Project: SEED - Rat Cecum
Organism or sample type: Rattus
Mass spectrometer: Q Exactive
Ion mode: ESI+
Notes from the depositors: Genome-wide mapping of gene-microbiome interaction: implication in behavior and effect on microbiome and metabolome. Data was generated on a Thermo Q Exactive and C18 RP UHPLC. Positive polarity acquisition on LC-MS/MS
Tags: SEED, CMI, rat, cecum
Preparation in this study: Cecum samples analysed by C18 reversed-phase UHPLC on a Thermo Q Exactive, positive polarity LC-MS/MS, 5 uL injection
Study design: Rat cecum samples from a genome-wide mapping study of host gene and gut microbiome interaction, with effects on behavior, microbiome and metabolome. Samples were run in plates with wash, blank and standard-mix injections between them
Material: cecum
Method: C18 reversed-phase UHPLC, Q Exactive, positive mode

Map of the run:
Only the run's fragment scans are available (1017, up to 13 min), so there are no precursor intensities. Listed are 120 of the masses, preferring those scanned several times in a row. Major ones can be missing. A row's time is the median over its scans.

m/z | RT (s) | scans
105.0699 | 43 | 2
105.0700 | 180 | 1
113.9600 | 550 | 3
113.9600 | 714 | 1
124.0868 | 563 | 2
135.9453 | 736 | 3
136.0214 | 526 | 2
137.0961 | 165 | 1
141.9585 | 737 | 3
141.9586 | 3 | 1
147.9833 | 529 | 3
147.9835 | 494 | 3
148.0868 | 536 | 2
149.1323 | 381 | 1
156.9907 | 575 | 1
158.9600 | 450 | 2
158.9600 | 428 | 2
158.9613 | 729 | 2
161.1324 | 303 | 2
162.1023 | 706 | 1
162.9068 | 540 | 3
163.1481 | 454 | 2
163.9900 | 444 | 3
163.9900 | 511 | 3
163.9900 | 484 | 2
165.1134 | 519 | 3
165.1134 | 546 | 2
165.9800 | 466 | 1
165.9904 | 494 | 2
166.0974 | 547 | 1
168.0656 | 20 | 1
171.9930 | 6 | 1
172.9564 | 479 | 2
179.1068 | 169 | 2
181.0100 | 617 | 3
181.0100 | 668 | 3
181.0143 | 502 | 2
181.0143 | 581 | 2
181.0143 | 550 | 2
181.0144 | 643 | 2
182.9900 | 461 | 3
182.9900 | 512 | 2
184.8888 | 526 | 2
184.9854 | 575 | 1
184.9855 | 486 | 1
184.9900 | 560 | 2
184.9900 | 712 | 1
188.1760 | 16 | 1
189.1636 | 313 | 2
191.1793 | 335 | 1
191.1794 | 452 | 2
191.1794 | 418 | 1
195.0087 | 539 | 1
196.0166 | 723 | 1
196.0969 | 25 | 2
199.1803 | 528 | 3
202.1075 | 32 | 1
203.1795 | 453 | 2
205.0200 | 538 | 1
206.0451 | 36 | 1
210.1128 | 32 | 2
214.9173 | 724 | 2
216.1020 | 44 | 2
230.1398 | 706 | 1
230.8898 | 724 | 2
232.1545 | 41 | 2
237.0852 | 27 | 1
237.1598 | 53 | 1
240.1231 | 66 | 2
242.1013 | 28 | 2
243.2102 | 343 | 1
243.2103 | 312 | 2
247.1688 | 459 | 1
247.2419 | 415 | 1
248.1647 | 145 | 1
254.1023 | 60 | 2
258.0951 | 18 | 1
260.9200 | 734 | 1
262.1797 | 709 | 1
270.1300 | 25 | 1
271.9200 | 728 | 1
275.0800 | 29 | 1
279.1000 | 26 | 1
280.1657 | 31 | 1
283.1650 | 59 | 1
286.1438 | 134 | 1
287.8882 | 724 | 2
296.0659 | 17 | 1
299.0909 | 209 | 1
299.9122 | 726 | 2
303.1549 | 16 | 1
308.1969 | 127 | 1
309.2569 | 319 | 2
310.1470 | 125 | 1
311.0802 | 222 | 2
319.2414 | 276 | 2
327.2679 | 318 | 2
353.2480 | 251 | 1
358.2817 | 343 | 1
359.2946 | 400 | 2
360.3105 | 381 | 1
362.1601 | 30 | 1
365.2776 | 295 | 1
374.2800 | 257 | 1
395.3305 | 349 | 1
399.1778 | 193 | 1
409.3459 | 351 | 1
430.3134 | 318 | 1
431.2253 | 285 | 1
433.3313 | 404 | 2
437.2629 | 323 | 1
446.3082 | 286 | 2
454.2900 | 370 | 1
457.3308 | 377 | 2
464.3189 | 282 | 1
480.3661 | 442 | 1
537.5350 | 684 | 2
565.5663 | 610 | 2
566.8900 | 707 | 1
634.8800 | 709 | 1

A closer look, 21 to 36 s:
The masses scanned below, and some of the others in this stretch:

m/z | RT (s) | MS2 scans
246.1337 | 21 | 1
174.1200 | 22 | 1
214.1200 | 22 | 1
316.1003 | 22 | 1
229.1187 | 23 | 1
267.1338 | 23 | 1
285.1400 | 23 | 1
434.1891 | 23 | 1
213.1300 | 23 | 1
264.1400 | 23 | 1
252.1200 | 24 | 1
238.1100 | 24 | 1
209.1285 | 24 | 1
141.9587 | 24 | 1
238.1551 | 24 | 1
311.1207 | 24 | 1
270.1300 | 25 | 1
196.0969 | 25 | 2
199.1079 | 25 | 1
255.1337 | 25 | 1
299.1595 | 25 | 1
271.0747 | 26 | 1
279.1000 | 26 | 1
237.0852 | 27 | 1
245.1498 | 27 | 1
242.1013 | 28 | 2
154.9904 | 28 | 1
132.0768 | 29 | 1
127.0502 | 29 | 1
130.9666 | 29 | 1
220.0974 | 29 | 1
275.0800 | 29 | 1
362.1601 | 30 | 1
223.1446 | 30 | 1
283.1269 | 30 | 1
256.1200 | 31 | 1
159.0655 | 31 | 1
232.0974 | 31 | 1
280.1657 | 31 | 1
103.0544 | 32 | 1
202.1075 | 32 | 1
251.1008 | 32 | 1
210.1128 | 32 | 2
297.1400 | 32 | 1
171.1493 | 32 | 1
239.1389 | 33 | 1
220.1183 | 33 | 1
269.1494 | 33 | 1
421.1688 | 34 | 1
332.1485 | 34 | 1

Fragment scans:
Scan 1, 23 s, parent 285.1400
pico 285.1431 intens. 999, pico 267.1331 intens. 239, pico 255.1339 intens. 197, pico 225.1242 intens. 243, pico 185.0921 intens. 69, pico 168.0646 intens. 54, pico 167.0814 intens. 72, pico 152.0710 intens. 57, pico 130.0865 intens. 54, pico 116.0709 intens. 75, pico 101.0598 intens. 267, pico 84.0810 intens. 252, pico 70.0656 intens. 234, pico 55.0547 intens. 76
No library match. No formula scored well. Small ions: 152.0710 C8H10NO2+, 130.0865 C6H12NO2+, 116.0709 C5H10NO2+, 84.0810 C5H10N+, 70.0656 C4H8N+, 55.0547 C4H7+. Commonly read as 84.0810 (lysine or pipecolate immonium), 70.0656 (proline immonium), though other structures fit.

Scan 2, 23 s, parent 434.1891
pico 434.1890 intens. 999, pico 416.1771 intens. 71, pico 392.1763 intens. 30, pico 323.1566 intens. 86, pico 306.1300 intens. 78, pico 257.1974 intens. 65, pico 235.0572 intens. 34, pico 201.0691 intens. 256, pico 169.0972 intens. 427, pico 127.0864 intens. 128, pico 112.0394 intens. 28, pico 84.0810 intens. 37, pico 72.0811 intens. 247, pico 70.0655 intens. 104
C17H32N5O4S2+; most likely C17H31N5O4S2 as [M+H]+. No structure assigned. Estimated probability 0.85.
Annotated peaks:
m/z 70.0655 C4H8N+
m/z 72.0811 C4H10N+
m/z 84.0810 C5H10N+
m/z 112.0394 C5H6NO2+
m/z 127.0864 C6H11N2O+
m/z 169.0972 C8H13N2O2+
m/z 257.1974 C12H25N4O2+ (C5H7NO2S2 lost)
m/z 306.1300 C12H24N3O2S2+ (C5H8N2O2 lost)
m/z 323.1566 C12H27N4O2S2+ (C5H5NO2 lost)
m/z 416.1771 C17H30N5O3S2+ (H2O lost)
m/z 434.1890 precursor

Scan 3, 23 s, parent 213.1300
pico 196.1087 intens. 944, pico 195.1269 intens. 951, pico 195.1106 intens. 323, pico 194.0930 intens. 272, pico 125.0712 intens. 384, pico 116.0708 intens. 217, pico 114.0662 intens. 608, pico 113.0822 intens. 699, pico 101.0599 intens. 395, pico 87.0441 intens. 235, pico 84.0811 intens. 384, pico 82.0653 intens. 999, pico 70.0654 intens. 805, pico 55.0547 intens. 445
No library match. No formula scored well. Small ions: 55.0547 C4H7+.

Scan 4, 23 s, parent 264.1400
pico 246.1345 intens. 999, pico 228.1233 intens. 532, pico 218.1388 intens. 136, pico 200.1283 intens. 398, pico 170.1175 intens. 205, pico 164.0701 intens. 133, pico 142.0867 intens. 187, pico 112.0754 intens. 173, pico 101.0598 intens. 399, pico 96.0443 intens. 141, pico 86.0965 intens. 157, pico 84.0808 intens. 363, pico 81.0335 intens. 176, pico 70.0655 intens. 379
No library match. No formula scored well. Small ions: 142.0867 C7H12NO2+, 96.0443 C5H6NO+, 86.0965 C5H12N+, 84.0808 C5H10N+, 81.0335 C5H5O+, 70.0655 C4H8N+. Commonly read as 86.0965 (leucine or isoleucine immonium), 84.0808 (lysine or pipecolate immonium), 70.0655 (proline immonium), though other structures fit.

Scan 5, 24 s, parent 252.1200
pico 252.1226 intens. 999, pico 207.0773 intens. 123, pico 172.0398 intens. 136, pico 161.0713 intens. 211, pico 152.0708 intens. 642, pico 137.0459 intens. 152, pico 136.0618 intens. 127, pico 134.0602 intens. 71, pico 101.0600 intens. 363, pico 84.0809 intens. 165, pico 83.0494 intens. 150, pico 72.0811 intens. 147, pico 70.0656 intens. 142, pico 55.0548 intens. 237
C13H18NO4+; most likely C13H17NO4 as [M+H]+. No structure assigned. Estimated probability 0.72.
Annotated peaks:
m/z 55.0548 C4H7+ (C9H11NO4 lost)
m/z 70.0656 C4H8N+ (C9H10O4 lost)
m/z 72.0811 C4H10N+ (C9H8O4 lost)
m/z 83.0494 C5H7O+ (C8H11NO3 lost)
m/z 84.0809 C5H10N+ (C8H8O4 lost)
m/z 101.0600 C5H9O2+ (C8H9NO2 lost)
m/z 134.0602 C8H8NO+ (C5H10O3 lost)
m/z 152.0708 C8H10NO2+ (C5H8O2 lost)
m/z 172.0398 C10H6NO2+
m/z 252.1226 precursor

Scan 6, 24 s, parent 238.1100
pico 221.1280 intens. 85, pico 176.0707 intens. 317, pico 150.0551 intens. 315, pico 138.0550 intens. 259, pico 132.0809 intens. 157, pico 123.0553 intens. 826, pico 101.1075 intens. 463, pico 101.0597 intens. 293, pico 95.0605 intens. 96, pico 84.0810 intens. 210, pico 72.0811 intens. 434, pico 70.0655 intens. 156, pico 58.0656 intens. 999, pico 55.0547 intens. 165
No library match. Ranked ion formulas (unconfirmed): C12H17ClN3+ 0.42. Small ions: 132.0809 C9H10N+, 101.0597 C5H9O2+, 95.0605 C5H7N2+, 84.0810 C5H10N+, 72.0811 C4H10N+, 70.0655 C4H8N+, 58.0656 C3H8N+, 55.0547 C4H7+. Commonly read as 84.0810 (lysine or pipecolate immonium), 70.0655 (proline immonium), though other structures fit.

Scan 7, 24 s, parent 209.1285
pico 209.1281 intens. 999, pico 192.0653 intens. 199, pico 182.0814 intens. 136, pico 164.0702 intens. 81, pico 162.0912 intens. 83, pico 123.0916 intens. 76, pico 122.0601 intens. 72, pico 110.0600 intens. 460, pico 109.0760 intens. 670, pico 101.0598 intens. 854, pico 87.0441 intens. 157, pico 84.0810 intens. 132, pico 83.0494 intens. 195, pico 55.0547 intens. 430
Best ion formula, uncertain: C11H17N2O2+. Estimated probability 0.84.
Annotated peaks:
m/z 55.0547 C4H7+ (C7H10N2O2 lost)
m/z 83.0494 C5H7O+ (C6H10N2O lost)
m/z 84.0810 C5H10N+ (C6H7NO2 lost)
m/z 87.0441 C4H7O2+ (C7H10N2 lost)
m/z 101.0598 C5H9O2+ (C6H8N2 lost)
m/z 109.0760 C6H9N2+ (C5H8O2 lost)
m/z 110.0600 C6H8NO+ (C5H9NO lost)
m/z 122.0601 C7H8NO+ (C4H9NO lost)
m/z 123.0916 C7H11N2+ (C4H6O2 lost)
m/z 162.0912 C10H12NO+ (CH5NO lost)
m/z 164.0702 C9H10NO2+ (C2H7N lost)
m/z 209.1281 precursor

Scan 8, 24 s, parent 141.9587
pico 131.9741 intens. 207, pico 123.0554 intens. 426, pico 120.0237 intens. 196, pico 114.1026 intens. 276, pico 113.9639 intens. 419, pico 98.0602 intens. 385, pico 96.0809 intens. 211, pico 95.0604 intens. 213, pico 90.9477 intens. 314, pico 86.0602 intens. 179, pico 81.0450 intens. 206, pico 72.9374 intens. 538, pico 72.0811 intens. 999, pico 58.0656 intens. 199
Reads as iron adduct ion (FeC3H4NO2+). This scan alone may not settle the call. Estimated probability 0.94.

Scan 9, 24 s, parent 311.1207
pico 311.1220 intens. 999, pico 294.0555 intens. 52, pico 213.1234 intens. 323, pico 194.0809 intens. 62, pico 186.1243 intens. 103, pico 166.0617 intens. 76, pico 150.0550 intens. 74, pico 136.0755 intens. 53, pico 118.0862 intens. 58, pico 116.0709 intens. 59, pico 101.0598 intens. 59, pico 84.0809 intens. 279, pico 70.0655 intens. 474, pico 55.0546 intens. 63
Best ion formula, uncertain: C12H20N2NaO6+. Another ion of the same compound would help confirm this. Estimated probability 0.71.
Annotated peaks:
m/z 55.0546 C4H7+
m/z 70.0655 C4H8N+
m/z 84.0809 C5H10N+
m/z 101.0598 C5H9O2+
m/z 116.0709 C5H10NO2+ (C7H10NNaO4 lost)
m/z 118.0862 C5H12NO2+ (C7H8NNaO4 lost)
m/z 136.0755 C8H10NO+ (C4H10NNaO5 lost)
m/z 150.0550 C8H8NO2+
m/z 166.0617 C9H10O3+•
m/z 194.0809 C10H12NO3+
m/z 213.1234 C10H17N2O3+ (C2H3NaO3 lost)
m/z 311.1220 precursor

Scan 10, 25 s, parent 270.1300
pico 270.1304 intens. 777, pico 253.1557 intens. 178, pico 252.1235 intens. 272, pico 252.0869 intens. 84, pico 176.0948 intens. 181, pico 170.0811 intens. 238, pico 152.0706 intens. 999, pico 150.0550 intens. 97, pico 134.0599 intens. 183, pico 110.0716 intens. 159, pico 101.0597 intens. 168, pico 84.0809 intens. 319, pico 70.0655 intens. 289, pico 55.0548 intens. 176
Best ion formula, uncertain: C11H21NNaO5+. Another ion of the same compound would help confirm this. Estimated probability 0.54.
Annotated peaks:
m/z 55.0548 C4H7+
m/z 70.0655 C4H8N+
m/z 84.0809 C5H10N+ (C6H11NaO5 lost)
m/z 101.0597 C5H9O2+ (C6H12NNaO3 lost)
m/z 134.0599 C8H8NO+
m/z 150.0550 C8H8NO2+
m/z 152.0706 C8H10NO2+
m/z 170.0811 C8H12NO3+
m/z 270.1304 precursor

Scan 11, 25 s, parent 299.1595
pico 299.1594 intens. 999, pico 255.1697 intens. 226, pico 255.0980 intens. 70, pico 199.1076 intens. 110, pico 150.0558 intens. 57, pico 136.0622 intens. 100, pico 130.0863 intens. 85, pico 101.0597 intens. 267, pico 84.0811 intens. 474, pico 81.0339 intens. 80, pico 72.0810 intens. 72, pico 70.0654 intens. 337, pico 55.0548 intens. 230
Best ion formula, uncertain: C14H23N2O5+. Estimated probability 0.84.
Annotated peaks:
m/z 55.0548 C4H7+
m/z 70.0654 C4H8N+
m/z 72.0810 C4H10N+
m/z 81.0339 C5H5O+
m/z 84.0811 C5H10N+
m/z 101.0597 C5H9O2+ (C9H14N2O3 lost)
m/z 130.0863 C6H12NO2+ (C8H11NO3 lost)
m/z 136.0622 C7H8N2O+•
m/z 150.0558 C8H8NO2+ (C6H15NO3 lost)
m/z 199.1076 C9H15N2O3+ (C5H8O2 lost)
m/z 255.0980 C11H15N2O5+ (C3H8 lost)
m/z 255.1697 C13H23N2O3+ (CO2 lost)
m/z 299.1594 precursor

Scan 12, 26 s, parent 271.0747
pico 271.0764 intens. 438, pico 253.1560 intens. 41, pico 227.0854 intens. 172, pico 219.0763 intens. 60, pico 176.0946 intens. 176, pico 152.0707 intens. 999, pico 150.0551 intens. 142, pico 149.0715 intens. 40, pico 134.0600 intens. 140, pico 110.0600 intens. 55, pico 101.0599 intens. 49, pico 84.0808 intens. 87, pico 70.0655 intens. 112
Best ion formula, uncertain: C11H15N2O4S+. Estimated probability 0.72.
Annotated peaks:
m/z 70.0655 C4H8N+
m/z 84.0808 C5H10N+ (C6H5NO4S lost)
m/z 101.0599 C5H9O2+ (C6H6N2O2S lost)
m/z 110.0600 C6H8NO+ (C5H7NO3S lost)
m/z 134.0600 C8H8NO+ (C3H7NO3S lost)
m/z 149.0715 C8H9N2O+ (C3H6O3S lost)
m/z 150.0551 C8H8NO2+ (C3H7NO2S lost)
m/z 152.0707 C8H10NO2+ (C3H5NO2S lost)
m/z 176.0946 C10H12N2O+•
m/z 219.0763 C11H11N2O3+
m/z 227.0854 C10H15N2O2S+ (CO2 lost)
m/z 271.0764 precursor
Possible structures for C11H14N2O4S [M+H]+ (probability):
Cc1ncc(CO)c(C2NC(C(=O)O)CS2)c1O 0.33
other 0.67

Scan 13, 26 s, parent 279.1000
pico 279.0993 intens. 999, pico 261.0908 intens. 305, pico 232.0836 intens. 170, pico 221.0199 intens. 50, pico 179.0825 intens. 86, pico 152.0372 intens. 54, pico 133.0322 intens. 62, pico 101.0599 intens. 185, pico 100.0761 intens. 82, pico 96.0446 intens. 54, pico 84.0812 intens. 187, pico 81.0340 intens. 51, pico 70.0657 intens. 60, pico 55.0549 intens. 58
C10H19N2O5S+; most likely C10H18N2O5S as [M+H]+. No structure assigned. This scan alone may not settle the call. Estimated probability 0.70.
Annotated peaks:
m/z 55.0549 C4H7+
m/z 70.0657 C4H8N+
m/z 81.0340 C5H5O+ (C5H14N2O4S lost)
m/z 84.0812 C5H10N+ (C5H9NO5S lost)
m/z 96.0446 C5H6NO+ (C5H13NO4S lost)
m/z 100.0761 C5H10NO+ (C5H9NO4S lost)
m/z 101.0599 C5H9O2+ (C5H10N2O3S lost)
m/z 133.0322 C5H9O2S+ (C5H10N2O3 lost)
m/z 152.0372 C4H10NO3S+ (C6H9NO2 lost)
m/z 179.0825 C9H11N2O2+
m/z 261.0908 C10H17N2O4S+ (H2O lost)
m/z 279.0993 precursor
Possible structures for C10H18N2O5S [M+H]+ (probability):
gamma-Glutamylmethionine, CSCCC(NC(=O)CCC(N)C(=O)O)C(=O)O 0.15
Met-Glu, CSCCC(N)C(=O)NC(CCC(=O)O)C(=O)O 0.11
other 0.74

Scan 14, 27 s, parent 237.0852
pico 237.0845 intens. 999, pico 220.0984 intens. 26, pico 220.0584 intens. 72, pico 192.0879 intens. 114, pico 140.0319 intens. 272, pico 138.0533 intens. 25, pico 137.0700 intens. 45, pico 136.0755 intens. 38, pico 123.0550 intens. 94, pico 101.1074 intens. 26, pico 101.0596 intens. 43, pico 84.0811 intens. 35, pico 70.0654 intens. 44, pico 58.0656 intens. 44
Best ion formula, uncertain: C9H14N2NaO4+. Estimated probability 0.70.
Annotated peaks:
m/z 58.0656 C3H8N+ (C6H6NNaO4 lost)
m/z 70.0654 C4H8N+ (C5H6NNaO4 lost)
m/z 84.0811 C5H10N+ (C4H4NNaO4 lost)
m/z 101.0596 C5H9O2+ (C4H5N2NaO2 lost)
m/z 101.1074 C5H13N2+ (C4HNaO4 lost)
m/z 123.0550 C6H7N2O+ (C3H7NaO3 lost)
m/z 136.0755 C8H10NO+ (CH4NNaO3 lost)
m/z 137.0700 C7H9N2O+ (C2H5NaO3 lost)
m/z 138.0533 C5H9NNaO2+ (C4H5NO2 lost)
m/z 140.0319 C4H7NNaO3+ (C5H7NO lost)
m/z 220.0584 C9H11NNaO4+ (NH3 lost)
m/z 237.0845 precursor

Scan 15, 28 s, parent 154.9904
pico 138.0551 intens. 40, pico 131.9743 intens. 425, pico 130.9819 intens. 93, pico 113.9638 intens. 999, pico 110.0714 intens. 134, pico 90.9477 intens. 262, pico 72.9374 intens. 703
Reads as inorganic or metal-containing ion. Estimated probability 0.80.

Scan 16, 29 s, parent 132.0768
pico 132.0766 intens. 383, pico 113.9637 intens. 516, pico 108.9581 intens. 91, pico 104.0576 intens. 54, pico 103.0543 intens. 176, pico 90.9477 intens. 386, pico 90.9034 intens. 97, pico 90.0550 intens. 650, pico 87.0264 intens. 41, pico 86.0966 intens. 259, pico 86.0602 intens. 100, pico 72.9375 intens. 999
Ion formula C4H10N3O2+; adduct and structure open. Some main peaks are unassigned, so the spectrum may be mixed.

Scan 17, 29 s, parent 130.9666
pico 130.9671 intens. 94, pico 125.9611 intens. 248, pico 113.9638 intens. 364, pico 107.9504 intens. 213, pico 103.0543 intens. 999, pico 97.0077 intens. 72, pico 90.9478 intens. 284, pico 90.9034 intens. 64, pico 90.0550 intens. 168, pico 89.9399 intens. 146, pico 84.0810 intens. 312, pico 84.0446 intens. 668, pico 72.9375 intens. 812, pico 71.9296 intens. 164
Reads as iron adduct ion (FeC2H5NO2+). Estimated probability 0.97.

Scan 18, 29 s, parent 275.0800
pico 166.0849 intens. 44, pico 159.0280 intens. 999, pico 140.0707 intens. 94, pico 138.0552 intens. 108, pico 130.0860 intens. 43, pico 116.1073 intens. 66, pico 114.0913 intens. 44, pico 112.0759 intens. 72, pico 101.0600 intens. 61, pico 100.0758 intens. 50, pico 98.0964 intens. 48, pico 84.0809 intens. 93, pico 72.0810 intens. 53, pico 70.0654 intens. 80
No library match. Ranked ion formulas (unconfirmed): C9H15N4O4S+ 0.12. Small ions: 140.0707 C7H10NO2+, 138.0552 C7H8NO2+, 116.1073 C6H14NO+, 112.0759 C6H10NO+, 101.0600 C5H9O2+, 100.0758 C5H10NO+, 84.0809 C5H10N+, 72.0810 C4H10N+, 70.0654 C4H8N+.

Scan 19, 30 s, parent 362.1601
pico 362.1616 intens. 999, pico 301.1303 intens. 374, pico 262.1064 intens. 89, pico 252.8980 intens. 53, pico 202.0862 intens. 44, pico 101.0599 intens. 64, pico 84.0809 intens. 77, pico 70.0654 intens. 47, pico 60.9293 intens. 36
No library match. Ranked ion formulas (unconfirmed): C19H24NO6+ 0.84. Under C19H24NO6+: fragments: 262.1064 C14H16NO4+, 202.0862 C12H12NO2+, 101.0599 C5H9O2+.

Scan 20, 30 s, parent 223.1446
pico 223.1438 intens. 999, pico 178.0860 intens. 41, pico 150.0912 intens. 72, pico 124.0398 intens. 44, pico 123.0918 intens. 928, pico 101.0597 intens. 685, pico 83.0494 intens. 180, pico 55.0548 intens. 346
Best ion formula, uncertain: C12H19N2O2+. Estimated probability 0.84.
Annotated peaks:
m/z 55.0548 C4H7+ (C8H12N2O2 lost)
m/z 83.0494 C5H7O+ (C7H12N2O lost)
m/z 101.0597 C5H9O2+ (C7H10N2 lost)
m/z 123.0918 C7H11N2+ (C5H8O2 lost)
m/z 124.0398 C6H6NO2+ (C6H13N lost)
m/z 150.0912 C9H12NO+ (C3H7NO lost)
m/z 178.0860 C10H12NO2+ (C2H7N lost)
m/z 223.1438 precursor

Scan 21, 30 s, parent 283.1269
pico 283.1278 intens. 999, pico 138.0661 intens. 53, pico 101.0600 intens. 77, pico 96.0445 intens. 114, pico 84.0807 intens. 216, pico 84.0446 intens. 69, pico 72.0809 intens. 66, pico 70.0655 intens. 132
Best ion formula, uncertain: C11H20N2NaO5+. Another ion of the same compound would help confirm this. Estimated probability 0.56.
Annotated peaks:
m/z 70.0655 C4H8N+
m/z 72.0809 C4H10N+
m/z 84.0446 C4H6NO+ (C7H14NNaO4 lost)
m/z 84.0807 C5H10N+ (C6H10NNaO5 lost)
m/z 96.0445 C5H6NO+ (C6H14NNaO4 lost)
m/z 101.0600 C5H9O2+ (C6H11N2NaO3 lost)
m/z 283.1278 precursor

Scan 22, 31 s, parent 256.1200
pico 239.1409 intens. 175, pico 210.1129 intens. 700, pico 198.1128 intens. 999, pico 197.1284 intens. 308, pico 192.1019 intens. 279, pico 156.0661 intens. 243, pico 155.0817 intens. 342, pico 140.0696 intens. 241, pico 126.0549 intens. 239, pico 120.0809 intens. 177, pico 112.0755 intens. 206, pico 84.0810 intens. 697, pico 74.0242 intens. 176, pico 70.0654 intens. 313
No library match. No formula scored well. Small ions: 156.0661 C7H10NO3+, 120.0809 C8H10N+, 84.0810 C5H10N+, 74.0242 C2H4NO2+, 70.0654 C4H8N+. Commonly read as 120.0809 (phenylalanine immonium), 84.0810 (lysine or pipecolate immonium), 70.0654 (proline immonium), though other structures fit.

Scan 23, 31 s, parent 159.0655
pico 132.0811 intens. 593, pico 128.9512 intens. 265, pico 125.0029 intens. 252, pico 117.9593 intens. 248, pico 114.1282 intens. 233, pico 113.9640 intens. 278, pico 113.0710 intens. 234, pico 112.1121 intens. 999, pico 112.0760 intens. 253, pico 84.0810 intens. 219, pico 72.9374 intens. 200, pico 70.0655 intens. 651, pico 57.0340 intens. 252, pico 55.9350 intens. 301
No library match. No formula scored well. Small ions: 113.0710 C5H9N2O+, 57.0340 C3H5O+.

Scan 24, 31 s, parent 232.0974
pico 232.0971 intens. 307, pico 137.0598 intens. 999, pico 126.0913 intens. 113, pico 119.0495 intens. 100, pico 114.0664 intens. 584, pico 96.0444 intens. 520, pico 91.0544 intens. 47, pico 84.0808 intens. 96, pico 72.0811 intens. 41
Best ion formula, uncertain: C13H14NO3+. Estimated probability 0.58.
Annotated peaks:
m/z 84.0808 C5H10N+ (C8H4O3 lost)
m/z 91.0544 C7H7+ (C6H7NO3 lost)
m/z 96.0444 C5H6NO+ (C8H8O2 lost)
m/z 119.0495 C8H7O+ (C5H7NO2 lost)
m/z 137.0598 C8H9O2+ (C5H5NO lost)
m/z 232.0971 precursor
Possible structures for C13H14NO3 [M]+ (probability):
Oc1ccc[n+](CCc2ccc(O)c(O)c2)c1 (in silico) 0.18
other 0.82

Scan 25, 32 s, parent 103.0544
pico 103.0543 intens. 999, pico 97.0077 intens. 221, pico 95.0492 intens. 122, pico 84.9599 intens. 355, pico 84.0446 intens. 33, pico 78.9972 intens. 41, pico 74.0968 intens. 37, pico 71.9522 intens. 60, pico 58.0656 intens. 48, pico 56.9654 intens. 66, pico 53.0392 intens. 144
Ion formula C8H7+; adduct and structure open. This scan alone may not settle the call.

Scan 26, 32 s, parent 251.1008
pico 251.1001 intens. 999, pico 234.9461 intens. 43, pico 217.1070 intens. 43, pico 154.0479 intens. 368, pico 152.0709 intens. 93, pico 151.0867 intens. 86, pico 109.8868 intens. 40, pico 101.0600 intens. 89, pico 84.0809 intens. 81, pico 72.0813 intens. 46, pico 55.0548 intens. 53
Best ion formula, uncertain: C10H16N2NaO4+. Estimated probability 0.50.
Annotated peaks:
m/z 55.0548 C4H7+ (C6H9N2NaO4 lost)
m/z 72.0813 C4H10N+ (C6H6NNaO4 lost)
m/z 84.0809 C5H10N+ (C5H6NNaO4 lost)
m/z 101.0600 C5H9O2+ (C5H7N2NaO2 lost)
m/z 151.0867 C8H11N2O+ (C2H5NaO3 lost)
m/z 152.0709 C8H10NO2+ (C2H6NNaO2 lost)
m/z 154.0479 C5H9NNaO3+ (C5H7NO lost)
m/z 251.1001 precursor

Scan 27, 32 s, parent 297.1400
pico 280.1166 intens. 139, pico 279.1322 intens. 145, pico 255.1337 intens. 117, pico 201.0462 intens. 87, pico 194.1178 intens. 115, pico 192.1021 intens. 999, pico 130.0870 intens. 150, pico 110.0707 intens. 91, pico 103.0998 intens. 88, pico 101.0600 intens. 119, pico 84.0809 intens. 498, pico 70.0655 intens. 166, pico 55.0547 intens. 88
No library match. No formula scored well. Small ions: 130.0870 C6H12NO2+, 84.0809 C5H10N+, 70.0655 C4H8N+, 55.0547 C4H7+. Commonly read as 84.0809 (lysine or pipecolate immonium), 70.0655 (proline immonium), though other structures fit.

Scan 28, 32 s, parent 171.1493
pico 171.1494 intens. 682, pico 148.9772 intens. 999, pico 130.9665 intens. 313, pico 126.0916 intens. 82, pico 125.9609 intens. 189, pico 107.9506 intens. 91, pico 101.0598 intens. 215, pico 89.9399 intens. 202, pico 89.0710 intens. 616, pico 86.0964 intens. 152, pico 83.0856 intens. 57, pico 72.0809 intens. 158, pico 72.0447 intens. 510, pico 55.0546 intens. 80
Best ion formula, uncertain: C9H19N2O+.

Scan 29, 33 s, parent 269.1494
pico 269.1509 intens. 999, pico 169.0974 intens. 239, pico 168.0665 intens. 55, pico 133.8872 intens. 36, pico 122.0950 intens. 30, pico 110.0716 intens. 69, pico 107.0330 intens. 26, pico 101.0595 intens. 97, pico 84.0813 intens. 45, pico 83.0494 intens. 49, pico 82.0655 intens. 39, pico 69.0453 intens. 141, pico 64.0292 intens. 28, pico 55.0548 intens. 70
Best ion formula, uncertain: C13H21N2O4+. Another ion of the same compound would help confirm this. Estimated probability 0.80.
Annotated peaks:
m/z 55.0548 C4H7+
m/z 69.0453 C3H5N2+
m/z 82.0655 C5H8N+ (C8H13NO4 lost)
m/z 83.0494 C5H7O+ (C8H14N2O3 lost)
m/z 84.0813 C5H10N+ (C8H11NO4 lost)
m/z 101.0595 C5H9O2+ (C8H12N2O2 lost)
m/z 107.0330 C3H7O4+ (C10H14N2 lost)
m/z 168.0665 C8H10NO3+ (C5H11NO lost)
m/z 169.0974 C8H13N2O2+ (C5H8O2 lost)
m/z 269.1509 precursor

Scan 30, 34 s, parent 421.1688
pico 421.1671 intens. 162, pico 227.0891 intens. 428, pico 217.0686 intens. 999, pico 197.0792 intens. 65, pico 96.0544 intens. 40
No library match. Ranked ion formulas (unconfirmed): C16H30NaO11+ 0.09.

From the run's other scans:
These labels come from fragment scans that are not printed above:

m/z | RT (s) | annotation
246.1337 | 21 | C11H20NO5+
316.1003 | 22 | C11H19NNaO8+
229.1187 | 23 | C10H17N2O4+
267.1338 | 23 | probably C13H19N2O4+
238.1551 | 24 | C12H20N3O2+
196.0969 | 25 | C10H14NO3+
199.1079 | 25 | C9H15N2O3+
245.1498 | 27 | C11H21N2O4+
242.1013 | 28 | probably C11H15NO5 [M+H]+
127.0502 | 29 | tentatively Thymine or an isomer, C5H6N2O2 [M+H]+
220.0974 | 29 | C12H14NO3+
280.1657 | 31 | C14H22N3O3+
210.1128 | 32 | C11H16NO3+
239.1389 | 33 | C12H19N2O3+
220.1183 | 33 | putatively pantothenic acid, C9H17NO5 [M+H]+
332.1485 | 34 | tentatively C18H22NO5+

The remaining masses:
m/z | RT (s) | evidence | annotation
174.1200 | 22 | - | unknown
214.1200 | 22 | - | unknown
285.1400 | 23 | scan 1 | unknown
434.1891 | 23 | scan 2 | probably C17H31N5O4S2 [M+H]+
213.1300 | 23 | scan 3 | unknown
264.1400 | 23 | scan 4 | unknown
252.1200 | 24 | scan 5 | probably C13H17NO4 [M+H]+
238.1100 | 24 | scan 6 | unknown
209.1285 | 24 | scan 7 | tentatively C11H17N2O2+
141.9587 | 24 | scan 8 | probably an iron adduct ion
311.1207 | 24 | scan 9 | tentatively C12H20N2NaO6+
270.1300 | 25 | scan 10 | tentatively C11H21NNaO5+
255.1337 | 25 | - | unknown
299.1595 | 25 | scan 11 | tentatively C14H23N2O5+
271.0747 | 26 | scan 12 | tentatively C11H15N2O4S+
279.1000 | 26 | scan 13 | probably C10H18N2O5S [M+H]+
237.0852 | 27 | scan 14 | tentatively C9H14N2NaO4+
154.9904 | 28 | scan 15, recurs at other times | probably an inorganic or metal-containing ion (perhaps background, or a peak's tail)
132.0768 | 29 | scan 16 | probably C4H10N3O2+ (the spectrum may be mixed)
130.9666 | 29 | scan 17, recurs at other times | probably an iron adduct ion (perhaps background, or a peak's tail)
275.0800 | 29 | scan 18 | unknown
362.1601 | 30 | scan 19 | unknown
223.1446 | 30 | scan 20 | tentatively C12H19N2O2+
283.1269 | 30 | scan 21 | tentatively C11H20N2NaO5+
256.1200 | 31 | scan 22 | unknown
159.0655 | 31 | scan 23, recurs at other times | unknown (perhaps background, or a peak's tail)
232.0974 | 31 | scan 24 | tentatively C13H14NO3+
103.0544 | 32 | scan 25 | probably C8H7+
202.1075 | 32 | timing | probably [M+H-H2O]+ of the molecule that gives 220.1183 (putatively pantothenic acid)
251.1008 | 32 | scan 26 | tentatively C10H16N2NaO4+
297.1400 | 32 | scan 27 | unknown
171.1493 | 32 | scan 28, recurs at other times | tentatively C9H19N2O+ (perhaps background, or a peak's tail)
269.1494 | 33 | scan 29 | tentatively C13H21N2O4+
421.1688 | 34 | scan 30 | unknown

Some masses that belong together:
- At 33 s, 2 masses probably come from one molecule, putatively pantothenic acid (C9H17NO5): 220.1183 [M+H]+ and 202.1075 [M+H-H2O]+.